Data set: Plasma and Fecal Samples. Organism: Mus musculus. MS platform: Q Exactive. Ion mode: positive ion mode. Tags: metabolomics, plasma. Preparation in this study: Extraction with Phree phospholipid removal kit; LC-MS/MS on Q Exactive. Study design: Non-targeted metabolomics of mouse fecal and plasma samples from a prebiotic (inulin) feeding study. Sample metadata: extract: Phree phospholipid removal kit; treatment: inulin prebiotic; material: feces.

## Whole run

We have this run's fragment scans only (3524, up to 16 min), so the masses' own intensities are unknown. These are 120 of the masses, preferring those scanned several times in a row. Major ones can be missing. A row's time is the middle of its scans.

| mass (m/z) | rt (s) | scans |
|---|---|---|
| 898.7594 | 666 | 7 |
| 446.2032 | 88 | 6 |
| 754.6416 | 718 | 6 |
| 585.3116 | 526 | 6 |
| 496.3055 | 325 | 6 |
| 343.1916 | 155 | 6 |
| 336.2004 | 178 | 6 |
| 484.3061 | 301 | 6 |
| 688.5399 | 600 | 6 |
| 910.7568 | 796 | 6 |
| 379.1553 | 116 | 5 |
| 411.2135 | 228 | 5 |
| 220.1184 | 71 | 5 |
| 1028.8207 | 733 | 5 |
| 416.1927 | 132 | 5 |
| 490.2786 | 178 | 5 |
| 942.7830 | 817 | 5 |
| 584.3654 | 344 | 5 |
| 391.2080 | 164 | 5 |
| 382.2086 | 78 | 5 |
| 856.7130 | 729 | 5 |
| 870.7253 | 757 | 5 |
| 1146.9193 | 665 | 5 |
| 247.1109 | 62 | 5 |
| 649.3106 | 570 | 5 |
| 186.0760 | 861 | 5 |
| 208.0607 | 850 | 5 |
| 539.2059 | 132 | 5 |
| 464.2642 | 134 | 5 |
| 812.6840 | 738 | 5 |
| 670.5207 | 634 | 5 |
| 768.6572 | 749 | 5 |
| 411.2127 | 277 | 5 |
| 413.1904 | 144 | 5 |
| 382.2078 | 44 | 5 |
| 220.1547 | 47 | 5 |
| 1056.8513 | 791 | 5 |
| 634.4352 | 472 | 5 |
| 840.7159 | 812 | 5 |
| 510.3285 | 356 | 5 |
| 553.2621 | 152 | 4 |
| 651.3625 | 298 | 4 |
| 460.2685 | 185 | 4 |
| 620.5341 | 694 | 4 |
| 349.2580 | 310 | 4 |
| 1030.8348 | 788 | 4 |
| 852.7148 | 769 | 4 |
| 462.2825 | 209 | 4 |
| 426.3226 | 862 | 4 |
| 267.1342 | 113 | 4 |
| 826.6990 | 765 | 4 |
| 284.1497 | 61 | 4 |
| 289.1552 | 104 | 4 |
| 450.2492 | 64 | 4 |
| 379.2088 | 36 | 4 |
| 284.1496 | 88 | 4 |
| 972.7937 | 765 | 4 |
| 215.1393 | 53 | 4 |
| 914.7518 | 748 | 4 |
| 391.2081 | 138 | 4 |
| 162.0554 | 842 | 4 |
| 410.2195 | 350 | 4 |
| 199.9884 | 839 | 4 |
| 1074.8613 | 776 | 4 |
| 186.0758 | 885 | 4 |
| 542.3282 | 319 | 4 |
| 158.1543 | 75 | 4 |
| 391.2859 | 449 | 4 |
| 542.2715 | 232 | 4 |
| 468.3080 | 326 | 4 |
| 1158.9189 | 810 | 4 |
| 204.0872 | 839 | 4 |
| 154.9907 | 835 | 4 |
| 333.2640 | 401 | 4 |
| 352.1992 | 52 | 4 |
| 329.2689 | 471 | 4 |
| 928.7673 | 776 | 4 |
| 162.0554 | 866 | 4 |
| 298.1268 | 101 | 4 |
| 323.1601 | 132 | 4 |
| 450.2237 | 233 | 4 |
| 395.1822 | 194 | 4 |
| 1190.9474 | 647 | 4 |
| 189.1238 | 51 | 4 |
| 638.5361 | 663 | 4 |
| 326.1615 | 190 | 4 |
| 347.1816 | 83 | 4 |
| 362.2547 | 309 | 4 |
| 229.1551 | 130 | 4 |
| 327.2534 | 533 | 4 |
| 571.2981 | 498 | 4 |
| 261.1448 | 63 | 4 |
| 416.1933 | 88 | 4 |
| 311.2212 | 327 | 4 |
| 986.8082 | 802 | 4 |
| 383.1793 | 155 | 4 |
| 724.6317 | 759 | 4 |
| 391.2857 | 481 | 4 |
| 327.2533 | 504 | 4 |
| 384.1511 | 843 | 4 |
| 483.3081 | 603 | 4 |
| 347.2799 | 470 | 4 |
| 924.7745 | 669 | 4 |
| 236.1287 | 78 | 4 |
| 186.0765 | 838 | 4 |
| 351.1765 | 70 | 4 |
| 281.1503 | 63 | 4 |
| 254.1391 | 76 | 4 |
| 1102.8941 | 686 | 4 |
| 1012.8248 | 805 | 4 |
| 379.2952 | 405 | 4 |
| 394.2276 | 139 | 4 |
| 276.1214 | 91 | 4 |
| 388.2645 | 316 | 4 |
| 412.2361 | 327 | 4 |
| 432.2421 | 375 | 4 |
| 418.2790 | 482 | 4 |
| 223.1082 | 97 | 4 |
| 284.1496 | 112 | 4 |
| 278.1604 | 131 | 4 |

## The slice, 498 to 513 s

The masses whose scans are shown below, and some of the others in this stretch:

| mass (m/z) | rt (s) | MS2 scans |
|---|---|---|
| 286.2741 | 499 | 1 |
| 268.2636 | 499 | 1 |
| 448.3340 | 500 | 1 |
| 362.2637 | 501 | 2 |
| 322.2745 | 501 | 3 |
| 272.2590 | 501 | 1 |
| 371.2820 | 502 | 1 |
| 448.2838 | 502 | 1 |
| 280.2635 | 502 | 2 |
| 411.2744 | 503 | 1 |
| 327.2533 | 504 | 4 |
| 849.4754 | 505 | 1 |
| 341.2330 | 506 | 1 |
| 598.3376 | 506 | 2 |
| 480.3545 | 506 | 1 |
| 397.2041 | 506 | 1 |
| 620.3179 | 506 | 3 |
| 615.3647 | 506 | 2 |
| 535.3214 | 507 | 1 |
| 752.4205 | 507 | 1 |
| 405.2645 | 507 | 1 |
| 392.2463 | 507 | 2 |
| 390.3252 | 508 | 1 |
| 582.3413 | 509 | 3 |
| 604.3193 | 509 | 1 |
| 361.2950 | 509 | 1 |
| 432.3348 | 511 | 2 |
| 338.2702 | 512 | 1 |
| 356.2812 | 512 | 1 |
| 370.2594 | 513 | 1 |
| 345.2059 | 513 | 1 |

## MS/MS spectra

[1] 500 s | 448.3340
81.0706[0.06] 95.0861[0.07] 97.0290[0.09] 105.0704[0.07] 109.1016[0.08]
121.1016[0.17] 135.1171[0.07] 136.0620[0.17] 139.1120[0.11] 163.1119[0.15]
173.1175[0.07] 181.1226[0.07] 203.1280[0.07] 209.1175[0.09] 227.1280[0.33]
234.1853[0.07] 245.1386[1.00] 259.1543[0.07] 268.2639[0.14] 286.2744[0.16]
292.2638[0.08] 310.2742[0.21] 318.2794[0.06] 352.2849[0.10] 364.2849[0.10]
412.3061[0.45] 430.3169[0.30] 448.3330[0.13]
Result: By mass alone: 135.1171 C10H15+, 121.1016 C9H13+, 109.1016 C8H13+, 105.0704 C8H9+, 97.0290 C5H5O2+, 95.0861 C7H11+, 81.0706 C6H9+.

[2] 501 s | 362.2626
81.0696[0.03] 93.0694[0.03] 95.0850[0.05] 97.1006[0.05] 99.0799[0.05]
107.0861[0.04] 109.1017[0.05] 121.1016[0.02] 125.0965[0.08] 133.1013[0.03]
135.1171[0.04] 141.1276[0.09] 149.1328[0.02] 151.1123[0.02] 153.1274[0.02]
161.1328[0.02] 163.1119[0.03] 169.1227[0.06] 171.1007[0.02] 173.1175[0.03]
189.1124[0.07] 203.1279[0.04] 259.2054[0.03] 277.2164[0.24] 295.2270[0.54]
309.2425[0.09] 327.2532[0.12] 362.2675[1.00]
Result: By mass alone: 135.1171 C10H15+, 133.1013 C10H13+, 125.0965 C8H13O+, 109.1017 C8H13+, 107.0861 C8H11+, 97.1006 C7H13+, 95.0850 C7H11+, 93.0694 C7H9+, 81.0696 C6H9+.

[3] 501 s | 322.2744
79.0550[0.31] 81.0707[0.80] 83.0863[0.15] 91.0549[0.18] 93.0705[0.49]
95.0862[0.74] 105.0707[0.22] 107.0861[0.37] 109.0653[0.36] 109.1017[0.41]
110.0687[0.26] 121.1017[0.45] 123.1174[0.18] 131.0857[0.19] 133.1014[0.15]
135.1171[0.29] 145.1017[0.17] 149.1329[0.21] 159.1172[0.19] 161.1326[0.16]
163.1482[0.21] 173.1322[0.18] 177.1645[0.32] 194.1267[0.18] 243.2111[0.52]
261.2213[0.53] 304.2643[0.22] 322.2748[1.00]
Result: Tentatively the lipid NAE 18:3 (C20H35NO2, [M+H]+).
Peak formulas, by exact mass:
  79.0550 C6H7+
  81.0707 C6H9+
  83.0863 C6H11+
  91.0549 C7H7+
  93.0705 C7H9+
  95.0862 C7H11+
  105.0707 C8H9+
  107.0861 C8H11+
  109.0653 C7H9O+
  109.1017 C8H13+
  121.1017 C9H13+
  123.1174 C9H15+
  131.0857 C10H11+
  133.1014 C10H13+
  135.1171 C10H15+
  145.1017 C11H13+
  149.1329 C11H17+
  159.1172 C12H15+
  161.1326 C12H17+
  163.1482 C12H19+
  173.1322 C13H17+
  177.1645 C13H21+
  243.2111 C18H27+
  261.2213 C18H29O+ loss of C2H7NO
  304.2643 C20H34NO+ loss of H2O
  322.2748 precursor

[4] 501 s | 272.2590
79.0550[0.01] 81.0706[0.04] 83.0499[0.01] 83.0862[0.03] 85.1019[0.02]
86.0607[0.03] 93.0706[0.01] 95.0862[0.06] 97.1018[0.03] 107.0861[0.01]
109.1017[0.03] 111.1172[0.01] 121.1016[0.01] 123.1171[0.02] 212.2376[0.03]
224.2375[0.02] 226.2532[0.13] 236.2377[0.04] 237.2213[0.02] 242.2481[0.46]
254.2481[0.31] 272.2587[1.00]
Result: Tentatively 3-dehydrohexadecasphinganine, CCCCCCCCCCCCCC(=O)C(N)CO or a related isomer (C16H33NO2, [M+H]+).
Peak formulas, by exact mass:
  81.0706 C6H9+
  83.0862 C6H11+
  85.1019 C6H13+
  86.0607 C4H8NO+
  95.0862 C7H11+
  97.1018 C7H13+
  109.1017 C8H13+
  212.2376 C14H30N+ loss of C2H4O2
  226.2532 C15H32N+ loss of CH2O2
  236.2377 C16H30N+ loss of 2 H2O
  242.2481 C15H32NO+ loss of CH2O
  254.2481 C16H32NO+ loss of H2O
  272.2587 precursor

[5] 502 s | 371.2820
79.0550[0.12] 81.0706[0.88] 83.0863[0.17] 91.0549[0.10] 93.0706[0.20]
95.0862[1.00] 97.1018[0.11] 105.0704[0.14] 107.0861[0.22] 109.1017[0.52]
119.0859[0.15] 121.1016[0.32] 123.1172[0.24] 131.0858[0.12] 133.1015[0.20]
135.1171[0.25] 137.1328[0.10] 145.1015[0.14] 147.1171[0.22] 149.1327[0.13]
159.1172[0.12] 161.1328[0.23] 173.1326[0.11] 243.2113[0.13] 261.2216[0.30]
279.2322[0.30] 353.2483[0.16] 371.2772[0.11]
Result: Ion formula probably C21H39O5+. A better scan would help confirm this.
Peak formulas, by exact mass:
  79.0550 C6H7+
  81.0706 C6H9+
  83.0863 C6H11+
  91.0549 C7H7+
  93.0706 C7H9+
  95.0862 C7H11+
  97.1018 C7H13+
  105.0704 C8H9+
  107.0861 C8H11+
  109.1017 C8H13+
  119.0859 C9H11+
  121.1016 C9H13+
  123.1172 C9H15+
  131.0858 C10H11+
  133.1015 C10H13+
  135.1171 C10H15+
  137.1328 C10H17+
  145.1015 C11H13+
  147.1171 C11H15+
  149.1327 C11H17+
  159.1172 C12H15+
  161.1328 C12H17+
  173.1326 C13H17+
  243.2113 C18H27+
  261.2216 C18H29O+
  279.2322 C18H31O2+ loss of C3H8O3
  371.2772 precursor

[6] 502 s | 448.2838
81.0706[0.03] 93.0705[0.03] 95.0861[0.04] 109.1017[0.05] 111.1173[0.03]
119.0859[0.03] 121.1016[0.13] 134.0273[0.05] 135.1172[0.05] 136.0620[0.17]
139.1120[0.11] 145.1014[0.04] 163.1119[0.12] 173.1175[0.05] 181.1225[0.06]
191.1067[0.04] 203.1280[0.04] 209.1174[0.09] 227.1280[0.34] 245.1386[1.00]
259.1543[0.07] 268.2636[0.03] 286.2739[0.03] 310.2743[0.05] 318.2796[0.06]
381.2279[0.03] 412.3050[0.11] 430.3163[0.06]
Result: By mass alone: 135.1172 C10H15+, 121.1016 C9H13+, 109.1017 C8H13+. Tentative formulas, best first: C22H43NO6P+, score 0.35.

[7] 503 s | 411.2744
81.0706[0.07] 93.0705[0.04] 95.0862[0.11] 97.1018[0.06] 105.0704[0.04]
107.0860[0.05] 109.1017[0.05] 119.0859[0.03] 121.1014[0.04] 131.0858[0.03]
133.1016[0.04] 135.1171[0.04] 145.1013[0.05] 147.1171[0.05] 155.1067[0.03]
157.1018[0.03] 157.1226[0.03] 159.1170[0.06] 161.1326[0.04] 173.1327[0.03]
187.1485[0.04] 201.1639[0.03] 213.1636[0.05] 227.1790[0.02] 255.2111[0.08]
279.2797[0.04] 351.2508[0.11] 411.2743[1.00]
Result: Ion formula probably C23H39O6+.
Peak formulas, by exact mass:
  81.0706 C6H9+
  93.0705 C7H9+
  95.0862 C7H11+
  97.1018 C7H13+
  105.0704 C8H9+
  107.0860 C8H11+
  109.1017 C8H13+
  119.0859 C9H11+
  121.1014 C9H13+
  131.0858 C10H11+
  133.1016 C10H13+
  135.1171 C10H15+
  145.1013 C11H13+
  147.1171 C11H15+
  155.1067 C9H15O2+
  157.1018 C12H13+
  157.1226 C9H17O2+
  159.1170 C12H15+
  161.1326 C12H17+
  173.1327 C13H17+
  187.1485 C14H19+
  201.1639 C15H21+
  213.1636 C16H21+
  411.2743 precursor

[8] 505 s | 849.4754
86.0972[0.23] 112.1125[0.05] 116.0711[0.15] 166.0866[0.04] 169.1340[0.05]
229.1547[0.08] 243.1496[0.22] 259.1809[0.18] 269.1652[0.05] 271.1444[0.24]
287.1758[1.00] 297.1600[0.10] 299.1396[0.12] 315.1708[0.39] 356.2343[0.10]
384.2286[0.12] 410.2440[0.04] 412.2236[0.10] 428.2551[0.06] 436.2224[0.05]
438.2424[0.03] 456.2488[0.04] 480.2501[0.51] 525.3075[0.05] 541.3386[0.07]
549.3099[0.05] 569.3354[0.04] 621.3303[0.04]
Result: Ion formula probably C45H65N6O10+.
Peak formulas, by exact mass:
  86.0972 C5H12N+
  112.1125 C7H14N+
  116.0711 C5H10NO2+
  169.1340 C9H17N2O+
  229.1547 C11H21N2O3+
  243.1496 C15H19N2O+
  259.1809 C16H23N2O+
  269.1652 C17H21N2O+
  271.1444 C16H19N2O2+
  287.1758 C17H23N2O2+
  297.1600 C18H21N2O2+
  299.1396 C17H19N2O3+
  315.1708 C18H23N2O3+
  356.2343 C21H30N3O2+
  384.2286 C22H30N3O3+
  412.2236 C23H30N3O4+
  428.2551 C24H34N3O4+
  480.2501 C27H34N3O5+
  621.3303 C34H45N4O7+

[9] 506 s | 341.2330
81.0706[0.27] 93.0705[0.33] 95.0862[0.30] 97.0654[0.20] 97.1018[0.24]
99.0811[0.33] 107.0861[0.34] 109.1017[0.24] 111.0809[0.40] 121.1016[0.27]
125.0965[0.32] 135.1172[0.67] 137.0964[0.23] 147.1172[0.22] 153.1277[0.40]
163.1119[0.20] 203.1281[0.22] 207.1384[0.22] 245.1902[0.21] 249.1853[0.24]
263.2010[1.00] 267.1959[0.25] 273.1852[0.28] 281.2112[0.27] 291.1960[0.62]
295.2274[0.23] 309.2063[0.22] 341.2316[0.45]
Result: Ion formula probably C19H33O5+.
Peak formulas, by exact mass:
  81.0706 C6H9+
  93.0705 C7H9+
  95.0862 C7H11+
  97.0654 C6H9O+
  97.1018 C7H13+
  99.0811 C6H11O+
  107.0861 C8H11+
  109.1017 C8H13+
  111.0809 C7H11O+
  121.1016 C9H13+
  125.0965 C8H13O+
  135.1172 C10H15+
  137.0964 C9H13O+
  147.1172 C11H15+
  153.1277 C10H17O+
  163.1119 C11H15O+
  203.1281 C10H19O4+
  207.1384 C13H19O2+
  245.1902 C17H25O+
  249.1853 C16H25O2+ loss of C3H8O3
  263.2010 C17H27O2+ loss of C2H6O3
  267.1959 C16H27O3+ loss of C3H6O2
  273.1852 C18H25O2+
  281.2112 C17H29O3+ loss of C2H4O2
  291.1960 C18H27O3+
  295.2274 C18H31O3+ loss of CH2O2
  309.2063 C18H29O4+ loss of CH4O
  341.2316 precursor

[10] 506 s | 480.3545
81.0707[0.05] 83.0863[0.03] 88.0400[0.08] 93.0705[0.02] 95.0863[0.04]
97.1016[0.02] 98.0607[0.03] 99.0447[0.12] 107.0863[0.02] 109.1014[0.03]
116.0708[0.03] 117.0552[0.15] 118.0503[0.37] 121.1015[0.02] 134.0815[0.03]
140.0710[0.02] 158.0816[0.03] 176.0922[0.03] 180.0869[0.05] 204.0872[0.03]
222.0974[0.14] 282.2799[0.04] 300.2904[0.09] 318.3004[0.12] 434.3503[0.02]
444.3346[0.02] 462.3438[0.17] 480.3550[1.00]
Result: Ion formula probably C24H50NO8+.
Peak formulas, by exact mass:
  81.0707 C6H9+
  83.0863 C6H11+
  88.0400 C3H6NO2+
  93.0705 C7H9+
  95.0863 C7H11+
  97.1016 C7H13+
  98.0607 C5H8NO+
  99.0447 C5H7O2+
  107.0863 C8H11+
  109.1014 C8H13+
  116.0708 C5H10NO2+
  117.0552 C5H9O3+
  118.0503 C4H8NO3+
  121.1015 C9H13+
  134.0815 C5H12NO3+
  140.0710 C7H10NO2+
  158.0816 C7H12NO3+
  176.0922 C7H14NO4+
  180.0869 C6H14NO5+
  204.0872 C8H14NO5+
  222.0974 C8H16NO6+
  282.2799 C18H36NO+
  300.2904 C18H38NO2+
  318.3004 C18H40NO3+
  434.3503 C23H48NO6+ loss of CH2O2
  444.3346 C24H46NO6+ loss of 2 H2O
  462.3438 C24H48NO7+ loss of H2O
  480.3550 precursor

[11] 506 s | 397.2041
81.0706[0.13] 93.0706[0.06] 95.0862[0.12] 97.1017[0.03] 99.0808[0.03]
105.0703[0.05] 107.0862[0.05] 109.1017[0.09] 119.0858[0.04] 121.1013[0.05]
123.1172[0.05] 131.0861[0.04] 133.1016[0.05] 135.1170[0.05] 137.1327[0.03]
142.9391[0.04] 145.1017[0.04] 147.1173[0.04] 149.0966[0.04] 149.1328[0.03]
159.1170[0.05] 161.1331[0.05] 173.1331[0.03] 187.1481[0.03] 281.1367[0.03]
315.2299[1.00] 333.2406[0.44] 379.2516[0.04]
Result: By mass alone: 133.1016 C10H13+, 109.1017 C8H13+, 107.0862 C8H11+, 95.0862 C7H11+, 93.0706 C7H9+, 81.0706 C6H9+.

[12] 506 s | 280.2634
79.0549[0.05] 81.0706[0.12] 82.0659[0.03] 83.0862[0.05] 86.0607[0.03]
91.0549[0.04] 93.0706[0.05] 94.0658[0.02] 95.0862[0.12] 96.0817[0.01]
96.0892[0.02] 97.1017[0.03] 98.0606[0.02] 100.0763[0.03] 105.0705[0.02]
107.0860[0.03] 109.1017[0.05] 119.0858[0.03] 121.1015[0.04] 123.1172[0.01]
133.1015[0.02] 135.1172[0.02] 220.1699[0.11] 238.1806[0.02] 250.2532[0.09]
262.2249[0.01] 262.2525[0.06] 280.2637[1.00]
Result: Tentatively the lipid SPB 18:2;O2 (C18H35NO2, [M+H-H2O]+).
Peak formulas, by exact mass:
  79.0549 C6H7+
  81.0706 C6H9+
  82.0659 C5H8N+
  83.0862 C6H11+
  86.0607 C4H8NO+
  91.0549 C7H7+
  93.0706 C7H9+
  94.0658 C6H8N+
  95.0862 C7H11+
  96.0817 C6H10N+
  97.1017 C7H13+
  98.0606 C5H8NO+
  100.0763 C5H10NO+
  105.0705 C8H9+
  107.0860 C8H11+
  109.1017 C8H13+
  119.0858 C9H11+
  121.1015 C9H13+
  123.1172 C9H15+
  133.1015 C10H13+
  135.1172 C10H15+
  250.2532 C17H32N+ loss of CH2O
  262.2525 C18H32N+ loss of H2O
  280.2637 precursor

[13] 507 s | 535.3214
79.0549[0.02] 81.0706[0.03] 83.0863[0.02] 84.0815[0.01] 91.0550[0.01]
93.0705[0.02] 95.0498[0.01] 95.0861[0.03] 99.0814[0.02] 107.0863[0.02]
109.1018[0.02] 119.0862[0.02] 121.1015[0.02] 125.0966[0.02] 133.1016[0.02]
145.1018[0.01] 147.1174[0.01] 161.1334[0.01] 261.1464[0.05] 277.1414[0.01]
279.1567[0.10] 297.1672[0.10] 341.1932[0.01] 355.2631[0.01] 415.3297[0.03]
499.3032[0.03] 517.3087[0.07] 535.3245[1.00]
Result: By mass alone: 161.1334 C12H17+, 147.1174 C11H15+, 145.1018 C11H13+, 133.1016 C10H13+, 125.0966 C8H13O+, 121.1015 C9H13+, 119.0862 C9H11+, 109.1018 C8H13+, 107.0863 C8H11+, 99.0814 C6H11O+, 95.0861 C7H11+, 95.0498 C6H7O+, 93.0705 C7H9+, 91.0550 C7H7+, 84.0815 C5H10N+, 83.0863 C6H11+, 81.0706 C6H9+, 79.0549 C6H7+.

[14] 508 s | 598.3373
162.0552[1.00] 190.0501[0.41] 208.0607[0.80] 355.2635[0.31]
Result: Tentative formulas, best first: C34H48NO8+, score 0.71; C27H53NO11P+, score 0.21. Assuming C34H48NO8+: fragments: 355.2635 C24H35O2+, 208.0607 C10H10NO4+, 190.0501 C10H8NO3+, 162.0552 C9H8NO2+.

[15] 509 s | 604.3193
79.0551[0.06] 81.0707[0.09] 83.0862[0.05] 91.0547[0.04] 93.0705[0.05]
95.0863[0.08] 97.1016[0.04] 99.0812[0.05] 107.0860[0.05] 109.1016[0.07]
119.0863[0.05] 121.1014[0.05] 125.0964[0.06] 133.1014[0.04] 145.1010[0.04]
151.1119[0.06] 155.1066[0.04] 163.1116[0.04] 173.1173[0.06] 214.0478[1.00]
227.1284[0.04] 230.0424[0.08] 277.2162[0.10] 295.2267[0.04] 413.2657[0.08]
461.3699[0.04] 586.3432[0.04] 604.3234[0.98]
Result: By mass alone: 121.1014 C9H13+, 109.1016 C8H13+, 107.0860 C8H11+, 95.0863 C7H11+, 93.0705 C7H9+, 81.0707 C6H9+, 79.0551 C6H7+.

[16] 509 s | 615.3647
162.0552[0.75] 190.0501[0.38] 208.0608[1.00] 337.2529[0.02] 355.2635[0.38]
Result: Ion formula probably C34H51N2O8+.
Peak formulas, by exact mass:
  162.0552 C9H8NO2+
  190.0501 C10H8NO3+
  208.0608 C10H10NO4+
  355.2635 C24H35O2+

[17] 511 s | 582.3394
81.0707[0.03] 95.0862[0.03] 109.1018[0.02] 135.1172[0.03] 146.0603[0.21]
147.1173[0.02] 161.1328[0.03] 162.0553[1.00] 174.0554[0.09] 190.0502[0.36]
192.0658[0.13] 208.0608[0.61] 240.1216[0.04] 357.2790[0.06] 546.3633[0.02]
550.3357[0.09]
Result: Ion C34H48NO7+, likely [M+H]+ of C34H47NO7; structure open. Likely class: Steroids and steroid derivatives. A better scan would help confirm this.
Possible structures for C34H47NO7 [M+H]+ (probability):
  13% CC(CCC(=O)O)C1CCC2C3C(O)CC4CC(OC(=O)CC5C(=O)Nc6ccccc65)CCC4(C)C3CC(O)C12C (in silico)
  87% something else
Peak formulas, by exact mass:
  146.0603 C9H8NO+
  162.0553 C9H8NO2+
  174.0554 C10H8NO2+
  190.0502 C10H8NO3+
  192.0658 C10H10NO3+
  208.0608 C10H10NO4+
  357.2790 C24H37O2+

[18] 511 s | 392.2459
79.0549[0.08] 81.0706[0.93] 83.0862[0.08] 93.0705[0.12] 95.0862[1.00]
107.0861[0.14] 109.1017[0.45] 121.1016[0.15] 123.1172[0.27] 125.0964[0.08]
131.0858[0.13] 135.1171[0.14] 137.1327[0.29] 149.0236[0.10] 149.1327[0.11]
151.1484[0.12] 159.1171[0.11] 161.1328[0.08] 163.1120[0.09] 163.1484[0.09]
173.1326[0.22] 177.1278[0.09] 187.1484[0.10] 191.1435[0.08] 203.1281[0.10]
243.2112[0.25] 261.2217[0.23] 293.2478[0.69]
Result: Ion C19H38NO5S+, likely [M+NH4]+ of C19H34O5S; structure open.
Peak formulas, by exact mass:
  79.0549 C6H7+
  81.0706 C6H9+
  83.0862 C6H11+
  93.0705 C7H9+
  95.0862 C7H11+
  107.0861 C8H11+
  109.1017 C8H13+
  121.1016 C9H13+
  123.1172 C9H15+
  125.0964 C8H13O+
  131.0858 C10H11+
  135.1171 C10H15+
  137.1327 C10H17+
  149.0236 C8H5O3+
  149.1327 C11H17+
  151.1484 C11H19+
  159.1171 C12H15+
  161.1328 C12H17+
  163.1120 C11H15O+
  163.1484 C12H19+
  173.1326 C13H17+
  177.1278 C12H17O+
  187.1484 C14H19+
  191.1435 C13H19O+
  203.1281 C10H19O4+
  243.2112 C18H27+
  261.2217 C18H29O+
  293.2478 C19H33O2+

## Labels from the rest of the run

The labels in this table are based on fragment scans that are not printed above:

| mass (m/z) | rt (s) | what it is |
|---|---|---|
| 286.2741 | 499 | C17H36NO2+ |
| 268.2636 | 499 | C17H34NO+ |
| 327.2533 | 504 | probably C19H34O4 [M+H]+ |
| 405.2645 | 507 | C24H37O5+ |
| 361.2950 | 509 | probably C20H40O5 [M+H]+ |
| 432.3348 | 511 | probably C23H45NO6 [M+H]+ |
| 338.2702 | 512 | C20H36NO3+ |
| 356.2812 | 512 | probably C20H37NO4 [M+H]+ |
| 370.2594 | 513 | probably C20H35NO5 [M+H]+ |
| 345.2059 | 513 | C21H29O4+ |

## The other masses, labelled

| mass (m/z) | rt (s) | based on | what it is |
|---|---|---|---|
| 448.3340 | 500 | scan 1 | unknown |
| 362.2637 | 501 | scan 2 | unknown |
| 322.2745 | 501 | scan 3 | tentatively NAE 18:3, C20H35NO2 [M+H]+ |
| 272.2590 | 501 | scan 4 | tentatively 3-dehydrohexadecasphinganine or an isomer, C16H33NO2 [M+H]+ |
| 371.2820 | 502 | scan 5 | tentatively C21H39O5+ |
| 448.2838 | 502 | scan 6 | unknown |
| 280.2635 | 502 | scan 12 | tentatively SPB 18:2;O2, C18H35NO2 [M+H-H2O]+ |
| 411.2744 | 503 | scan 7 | tentatively C23H39O6+ |
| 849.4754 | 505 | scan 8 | tentatively C45H65N6O10+ |
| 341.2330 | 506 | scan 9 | tentatively C19H33O5+ |
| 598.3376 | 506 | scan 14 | unknown |
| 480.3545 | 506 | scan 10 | tentatively C24H50NO8+ |
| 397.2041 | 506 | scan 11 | unknown |
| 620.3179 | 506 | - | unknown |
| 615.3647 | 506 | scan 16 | tentatively C34H51N2O8+ |
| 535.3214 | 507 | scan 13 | unknown |
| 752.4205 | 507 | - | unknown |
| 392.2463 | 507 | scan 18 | probably C19H34O5S [M+NH4]+ |
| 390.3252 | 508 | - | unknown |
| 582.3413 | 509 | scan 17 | probably C34H47NO7 [M+H]+ |
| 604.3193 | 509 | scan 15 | unknown |